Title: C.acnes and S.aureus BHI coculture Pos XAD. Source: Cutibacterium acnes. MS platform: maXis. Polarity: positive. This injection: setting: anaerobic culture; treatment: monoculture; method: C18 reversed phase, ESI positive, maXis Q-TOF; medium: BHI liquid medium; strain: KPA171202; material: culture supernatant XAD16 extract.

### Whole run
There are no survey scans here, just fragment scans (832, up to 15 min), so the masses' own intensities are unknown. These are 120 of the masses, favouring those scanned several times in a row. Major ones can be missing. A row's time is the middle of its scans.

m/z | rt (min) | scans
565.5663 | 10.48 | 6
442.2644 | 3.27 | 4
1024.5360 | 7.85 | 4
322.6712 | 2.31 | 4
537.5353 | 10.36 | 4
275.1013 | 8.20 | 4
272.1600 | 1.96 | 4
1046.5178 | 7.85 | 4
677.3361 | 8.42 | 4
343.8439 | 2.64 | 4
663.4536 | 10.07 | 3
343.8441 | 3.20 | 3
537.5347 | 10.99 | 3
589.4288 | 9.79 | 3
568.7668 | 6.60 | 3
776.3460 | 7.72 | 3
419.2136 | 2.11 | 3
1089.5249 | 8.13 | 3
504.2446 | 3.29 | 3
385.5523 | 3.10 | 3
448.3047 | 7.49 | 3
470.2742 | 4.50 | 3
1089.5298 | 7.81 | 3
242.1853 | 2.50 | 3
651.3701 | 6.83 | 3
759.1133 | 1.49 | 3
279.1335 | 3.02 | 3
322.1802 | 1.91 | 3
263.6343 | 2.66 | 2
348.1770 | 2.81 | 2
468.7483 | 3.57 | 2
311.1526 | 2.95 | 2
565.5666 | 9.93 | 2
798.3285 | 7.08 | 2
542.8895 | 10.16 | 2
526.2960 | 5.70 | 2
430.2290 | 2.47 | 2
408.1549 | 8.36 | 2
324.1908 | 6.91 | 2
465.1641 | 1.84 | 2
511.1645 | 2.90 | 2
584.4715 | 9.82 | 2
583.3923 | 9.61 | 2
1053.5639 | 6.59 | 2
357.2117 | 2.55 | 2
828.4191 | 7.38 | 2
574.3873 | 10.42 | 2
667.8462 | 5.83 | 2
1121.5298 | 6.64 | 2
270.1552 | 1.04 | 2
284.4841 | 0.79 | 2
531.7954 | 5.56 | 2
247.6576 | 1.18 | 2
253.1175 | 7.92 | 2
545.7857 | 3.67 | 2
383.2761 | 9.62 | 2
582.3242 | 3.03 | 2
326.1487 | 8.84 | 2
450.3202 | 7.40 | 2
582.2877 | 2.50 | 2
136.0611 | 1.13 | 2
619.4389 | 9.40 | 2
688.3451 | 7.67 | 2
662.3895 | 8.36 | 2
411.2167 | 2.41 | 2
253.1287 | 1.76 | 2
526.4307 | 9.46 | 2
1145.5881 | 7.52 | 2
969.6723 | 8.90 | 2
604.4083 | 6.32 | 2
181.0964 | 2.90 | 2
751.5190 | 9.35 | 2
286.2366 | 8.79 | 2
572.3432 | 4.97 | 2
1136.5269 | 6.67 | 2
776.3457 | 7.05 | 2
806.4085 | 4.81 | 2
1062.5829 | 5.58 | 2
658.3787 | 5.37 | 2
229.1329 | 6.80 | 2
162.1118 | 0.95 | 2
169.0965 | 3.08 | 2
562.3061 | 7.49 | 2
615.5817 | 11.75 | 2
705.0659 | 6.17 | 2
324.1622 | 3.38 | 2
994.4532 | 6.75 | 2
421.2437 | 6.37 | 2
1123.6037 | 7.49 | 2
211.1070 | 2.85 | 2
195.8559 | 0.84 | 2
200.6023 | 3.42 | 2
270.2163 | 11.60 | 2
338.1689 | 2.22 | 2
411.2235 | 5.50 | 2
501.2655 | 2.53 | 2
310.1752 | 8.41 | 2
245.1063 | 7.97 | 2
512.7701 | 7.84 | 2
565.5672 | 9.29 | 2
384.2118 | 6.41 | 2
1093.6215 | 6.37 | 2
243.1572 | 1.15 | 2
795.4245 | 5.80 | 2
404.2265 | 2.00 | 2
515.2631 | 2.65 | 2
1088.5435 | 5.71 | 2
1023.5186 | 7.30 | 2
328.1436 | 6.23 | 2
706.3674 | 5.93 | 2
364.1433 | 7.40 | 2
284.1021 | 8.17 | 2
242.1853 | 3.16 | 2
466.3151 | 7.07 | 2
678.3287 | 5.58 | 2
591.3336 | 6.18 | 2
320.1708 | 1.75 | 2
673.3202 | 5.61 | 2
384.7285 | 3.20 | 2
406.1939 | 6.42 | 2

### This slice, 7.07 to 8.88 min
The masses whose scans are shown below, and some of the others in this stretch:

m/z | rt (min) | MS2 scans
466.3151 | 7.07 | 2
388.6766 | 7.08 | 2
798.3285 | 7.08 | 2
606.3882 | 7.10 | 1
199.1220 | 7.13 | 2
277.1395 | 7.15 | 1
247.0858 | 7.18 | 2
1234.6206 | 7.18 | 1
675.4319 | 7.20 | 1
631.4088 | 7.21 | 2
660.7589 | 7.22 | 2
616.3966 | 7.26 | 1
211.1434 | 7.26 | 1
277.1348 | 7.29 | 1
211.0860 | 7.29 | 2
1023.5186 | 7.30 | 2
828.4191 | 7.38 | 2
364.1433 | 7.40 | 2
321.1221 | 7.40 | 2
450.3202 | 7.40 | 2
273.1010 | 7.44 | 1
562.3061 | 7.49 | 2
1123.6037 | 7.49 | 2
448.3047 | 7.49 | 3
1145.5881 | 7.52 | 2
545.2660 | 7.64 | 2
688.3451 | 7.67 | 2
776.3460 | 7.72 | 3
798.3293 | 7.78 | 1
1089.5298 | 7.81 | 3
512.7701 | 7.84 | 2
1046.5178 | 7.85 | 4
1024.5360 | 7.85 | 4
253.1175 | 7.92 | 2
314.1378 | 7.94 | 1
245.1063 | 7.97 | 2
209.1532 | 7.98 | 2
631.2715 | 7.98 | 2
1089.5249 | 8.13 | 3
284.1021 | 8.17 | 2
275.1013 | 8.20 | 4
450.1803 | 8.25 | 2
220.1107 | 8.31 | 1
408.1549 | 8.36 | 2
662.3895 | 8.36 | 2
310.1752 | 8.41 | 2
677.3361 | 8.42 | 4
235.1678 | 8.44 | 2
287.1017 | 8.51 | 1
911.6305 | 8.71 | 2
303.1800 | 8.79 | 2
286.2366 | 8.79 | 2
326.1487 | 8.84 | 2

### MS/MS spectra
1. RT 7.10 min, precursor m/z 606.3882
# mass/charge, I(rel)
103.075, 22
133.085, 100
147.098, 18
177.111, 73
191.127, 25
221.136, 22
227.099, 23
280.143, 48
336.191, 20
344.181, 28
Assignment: Small ions: 133.085 C6H13O3+, 103.075 C5H11O2+. No formula scored well. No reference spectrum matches.

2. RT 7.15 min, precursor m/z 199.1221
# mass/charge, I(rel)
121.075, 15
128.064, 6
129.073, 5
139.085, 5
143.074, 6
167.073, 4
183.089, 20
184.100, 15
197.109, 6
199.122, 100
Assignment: The ion is C13H15N2+. A better scan would help confirm this.

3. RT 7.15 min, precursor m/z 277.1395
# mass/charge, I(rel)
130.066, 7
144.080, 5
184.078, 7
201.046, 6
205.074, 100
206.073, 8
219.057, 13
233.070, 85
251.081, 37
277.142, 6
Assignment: Ion formula probably C14H22NaO4+. Another ion of the same compound would help confirm this. Much of the strong signal is not assigned to this ion.

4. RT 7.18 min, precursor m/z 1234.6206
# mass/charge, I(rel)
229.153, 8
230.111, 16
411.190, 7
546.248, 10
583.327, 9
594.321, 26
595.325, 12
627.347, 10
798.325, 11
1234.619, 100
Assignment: No formula scored well. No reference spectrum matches.

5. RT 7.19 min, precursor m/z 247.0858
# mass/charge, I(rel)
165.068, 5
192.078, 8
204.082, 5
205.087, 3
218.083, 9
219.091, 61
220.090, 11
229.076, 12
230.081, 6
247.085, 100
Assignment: Likely formula C16H10N2O ([M+H]+, ion C16H11N2O+). A better scan would help confirm this.
Peak formulas, by exact mass: 218.083 = C15H10N2+•; 219.091 = C15H11N2+; 247.085 = precursor

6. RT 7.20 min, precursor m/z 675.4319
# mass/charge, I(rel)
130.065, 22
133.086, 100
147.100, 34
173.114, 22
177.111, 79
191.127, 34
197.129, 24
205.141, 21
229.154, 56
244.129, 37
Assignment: Small ions: 133.086 C6H13O3+. No formula scored well. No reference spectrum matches.

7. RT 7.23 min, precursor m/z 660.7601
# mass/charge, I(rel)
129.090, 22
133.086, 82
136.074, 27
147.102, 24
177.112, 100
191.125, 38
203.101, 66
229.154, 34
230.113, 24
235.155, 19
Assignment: Small ions: 147.102 C7H15O3+. No formula scored well. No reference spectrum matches.

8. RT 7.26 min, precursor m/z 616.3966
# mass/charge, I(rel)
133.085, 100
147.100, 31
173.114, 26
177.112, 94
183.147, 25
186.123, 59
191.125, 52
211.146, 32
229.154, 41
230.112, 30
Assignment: Small ions: 133.085 C6H13O3+. No formula scored well. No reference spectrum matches.

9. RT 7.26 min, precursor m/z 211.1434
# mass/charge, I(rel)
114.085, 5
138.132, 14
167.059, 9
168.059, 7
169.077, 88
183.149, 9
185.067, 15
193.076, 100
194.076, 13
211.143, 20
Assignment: Ion formula probably C11H19N2O2+. Much of the strong signal is not assigned to this ion.

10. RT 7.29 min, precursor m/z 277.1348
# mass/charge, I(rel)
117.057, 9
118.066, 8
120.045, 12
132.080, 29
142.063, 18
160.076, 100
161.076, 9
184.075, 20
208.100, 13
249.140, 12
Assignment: Precursor loses CO to 249.140. Small ions: 132.080 C9H10N+. No formula scored well. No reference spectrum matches.

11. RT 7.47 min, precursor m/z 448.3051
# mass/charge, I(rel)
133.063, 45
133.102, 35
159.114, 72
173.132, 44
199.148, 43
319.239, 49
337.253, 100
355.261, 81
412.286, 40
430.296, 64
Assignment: The ion is C26H42NO5+. A better scan would help confirm this.

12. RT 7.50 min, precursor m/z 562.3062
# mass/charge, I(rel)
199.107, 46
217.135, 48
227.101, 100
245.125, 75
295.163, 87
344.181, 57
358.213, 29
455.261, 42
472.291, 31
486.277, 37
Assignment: No formula scored well. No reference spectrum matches.

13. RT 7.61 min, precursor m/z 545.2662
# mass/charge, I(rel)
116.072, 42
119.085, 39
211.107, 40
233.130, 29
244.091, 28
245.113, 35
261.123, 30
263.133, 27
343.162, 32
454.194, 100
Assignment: Small ions: 119.085 C9H11+. No formula scored well. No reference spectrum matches.

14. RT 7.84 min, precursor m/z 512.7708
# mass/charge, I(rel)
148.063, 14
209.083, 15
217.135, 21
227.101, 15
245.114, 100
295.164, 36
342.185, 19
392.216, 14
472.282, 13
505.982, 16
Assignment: No formula scored well. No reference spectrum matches.

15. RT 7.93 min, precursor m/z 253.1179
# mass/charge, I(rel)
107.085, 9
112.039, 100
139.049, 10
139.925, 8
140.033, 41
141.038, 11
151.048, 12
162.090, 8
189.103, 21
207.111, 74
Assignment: Precursor loses CH2O2 to 207.111. Small ions: 112.039 C5H6NO2+, 107.085 C8H11+. No formula scored well. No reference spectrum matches.

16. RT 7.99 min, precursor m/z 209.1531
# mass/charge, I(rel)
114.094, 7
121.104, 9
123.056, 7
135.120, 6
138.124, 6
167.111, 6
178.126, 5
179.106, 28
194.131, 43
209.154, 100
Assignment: The ion is C13H21O2+. A better scan would help confirm this.

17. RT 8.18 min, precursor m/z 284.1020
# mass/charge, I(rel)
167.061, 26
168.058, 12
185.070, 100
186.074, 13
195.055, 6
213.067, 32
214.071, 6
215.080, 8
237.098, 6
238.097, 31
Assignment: Likely formula C15H13N3O3 ([M+H]+, ion C15H14N3O3+). A better scan would help confirm this.
Candidates for C15H13N3O3 [M+H]+, with the chance of each: 2-(9H-pyrido[3,4-b]indole-3-carbonylamino)propanoic acid, CC(NC(=O)c1cc2c(cn1)[nH]c1ccccc12)C(=O)O 0.26; CC(NC(=O)c1nccc2c1[nH]c1ccccc12)C(=O)O (in silico) 0.13; not listed 0.61
Peak formulas, by exact mass: 185.070 = C11H9N2O+; 195.055 = C12H7N2O+; 215.080 = C12H11N2O2+; 238.097 = C14H12N3O+

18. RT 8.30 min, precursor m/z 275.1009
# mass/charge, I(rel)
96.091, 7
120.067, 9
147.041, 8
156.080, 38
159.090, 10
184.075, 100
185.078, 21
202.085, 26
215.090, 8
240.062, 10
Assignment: Small ions: 156.080 C11H10N+. Candidate ion formulas, none certain: C14H15N2O4+, score 0.16. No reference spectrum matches.

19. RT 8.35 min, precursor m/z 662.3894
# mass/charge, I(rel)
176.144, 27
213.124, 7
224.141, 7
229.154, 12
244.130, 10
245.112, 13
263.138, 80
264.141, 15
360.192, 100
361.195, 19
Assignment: Ion formula probably C37H52N5O6+.
Peak formulas, by exact mass: 229.154 = C11H21N2O3+; 245.112 = C10H17N2O5+; 263.138 = C14H19N2O3+

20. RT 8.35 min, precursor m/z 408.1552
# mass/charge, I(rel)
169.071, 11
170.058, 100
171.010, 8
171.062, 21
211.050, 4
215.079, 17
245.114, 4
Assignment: Ion formula probably C22H22N3O5+. A better scan would help confirm this.

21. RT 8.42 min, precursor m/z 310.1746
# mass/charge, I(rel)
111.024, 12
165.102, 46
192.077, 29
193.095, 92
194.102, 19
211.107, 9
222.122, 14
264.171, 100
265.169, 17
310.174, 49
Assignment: Ion formula probably C15H24N3O4+. A better scan would help confirm this.

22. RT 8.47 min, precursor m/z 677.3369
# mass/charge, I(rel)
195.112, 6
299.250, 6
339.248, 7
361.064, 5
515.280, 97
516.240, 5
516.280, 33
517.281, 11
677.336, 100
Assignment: Likely formula C30H54O15 ([M+Na]+, ion C30H54NaO15+).
Peak formulas, by exact mass: 515.280 = C24H44NaO10+; 677.336 = precursor

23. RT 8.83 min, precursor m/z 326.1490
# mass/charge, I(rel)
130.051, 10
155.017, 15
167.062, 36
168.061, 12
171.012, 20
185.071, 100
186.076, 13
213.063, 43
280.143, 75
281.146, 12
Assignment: Likely formula C18H19N3O3 ([M+H]+, ion C18H20N3O3+). A better scan would help confirm this.
Candidates for C18H19N3O3 [M+H]+, with the chance of each: CCC(C)C(NC(=O)c1cc2c(cn1)[nH]c1ccccc12)C(=O)O 0.10; CCC(C)C(NC(=O)c1nccc2c1[nH]c1ccccc12)C(=O)O (in silico) 0.09; CC(C)CC(NC(=O)c1cc2c(cn1)[nH]c1ccccc12)C(=O)O 0.04; not listed 0.77
Peak formulas, by exact mass: 185.071 = C11H9N2O+; 280.143 = C17H18N3O+

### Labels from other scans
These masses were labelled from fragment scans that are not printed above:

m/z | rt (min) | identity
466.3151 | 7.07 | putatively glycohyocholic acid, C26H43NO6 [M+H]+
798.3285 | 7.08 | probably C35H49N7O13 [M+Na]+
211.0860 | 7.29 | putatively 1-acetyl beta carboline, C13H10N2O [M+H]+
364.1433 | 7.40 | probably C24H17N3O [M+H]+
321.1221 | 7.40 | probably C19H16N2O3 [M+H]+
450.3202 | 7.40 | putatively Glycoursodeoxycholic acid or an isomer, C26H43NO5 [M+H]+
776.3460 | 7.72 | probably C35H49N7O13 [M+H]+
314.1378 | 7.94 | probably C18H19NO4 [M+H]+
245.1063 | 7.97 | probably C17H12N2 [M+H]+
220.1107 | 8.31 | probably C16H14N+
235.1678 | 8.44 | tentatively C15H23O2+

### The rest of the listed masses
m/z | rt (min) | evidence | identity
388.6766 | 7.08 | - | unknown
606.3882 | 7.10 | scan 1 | unknown
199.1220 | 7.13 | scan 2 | probably C13H15N2+
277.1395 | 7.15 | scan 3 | tentatively C14H22NaO4+ (the spectrum may be mixed)
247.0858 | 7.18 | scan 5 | probably C16H10N2O [M+H]+
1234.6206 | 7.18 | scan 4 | unknown
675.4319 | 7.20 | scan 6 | unknown
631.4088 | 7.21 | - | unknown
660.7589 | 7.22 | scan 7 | unknown
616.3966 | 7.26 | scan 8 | unknown
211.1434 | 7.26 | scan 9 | tentatively C11H19N2O2+ (the spectrum may be mixed)
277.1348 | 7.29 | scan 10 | unknown
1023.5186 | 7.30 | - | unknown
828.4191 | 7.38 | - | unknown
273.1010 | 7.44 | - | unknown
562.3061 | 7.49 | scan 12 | unknown
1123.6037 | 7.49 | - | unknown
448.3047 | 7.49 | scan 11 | probably C26H42NO5+
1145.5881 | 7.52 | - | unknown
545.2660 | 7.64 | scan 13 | unknown
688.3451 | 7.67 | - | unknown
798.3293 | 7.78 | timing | probably [M+Na]+ of the molecule that gives 776.3460 (C35H49N7O13)
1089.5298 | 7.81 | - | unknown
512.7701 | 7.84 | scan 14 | unknown
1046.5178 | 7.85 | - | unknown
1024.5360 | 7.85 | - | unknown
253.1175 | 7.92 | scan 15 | unknown
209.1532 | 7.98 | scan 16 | probably C13H21O2+
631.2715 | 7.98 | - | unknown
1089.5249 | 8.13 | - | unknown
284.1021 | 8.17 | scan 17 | probably C15H13N3O3 [M+H]+
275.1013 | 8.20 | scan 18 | unknown
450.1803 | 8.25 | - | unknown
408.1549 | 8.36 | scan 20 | tentatively C22H22N3O5+
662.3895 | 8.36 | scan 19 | tentatively C37H52N5O6+
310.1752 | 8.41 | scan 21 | tentatively C15H24N3O4+
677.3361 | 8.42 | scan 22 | probably C30H54O15 [M+Na]+
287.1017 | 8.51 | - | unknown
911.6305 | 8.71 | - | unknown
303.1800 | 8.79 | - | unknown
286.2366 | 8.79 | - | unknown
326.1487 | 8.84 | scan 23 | probably C18H19N3O3 [M+H]+

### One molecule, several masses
- At 7.72 min, 2 masses probably come from one molecule, C35H49N7O13: 776.3460 [M+H]+ and 798.3293 [M+Na]+.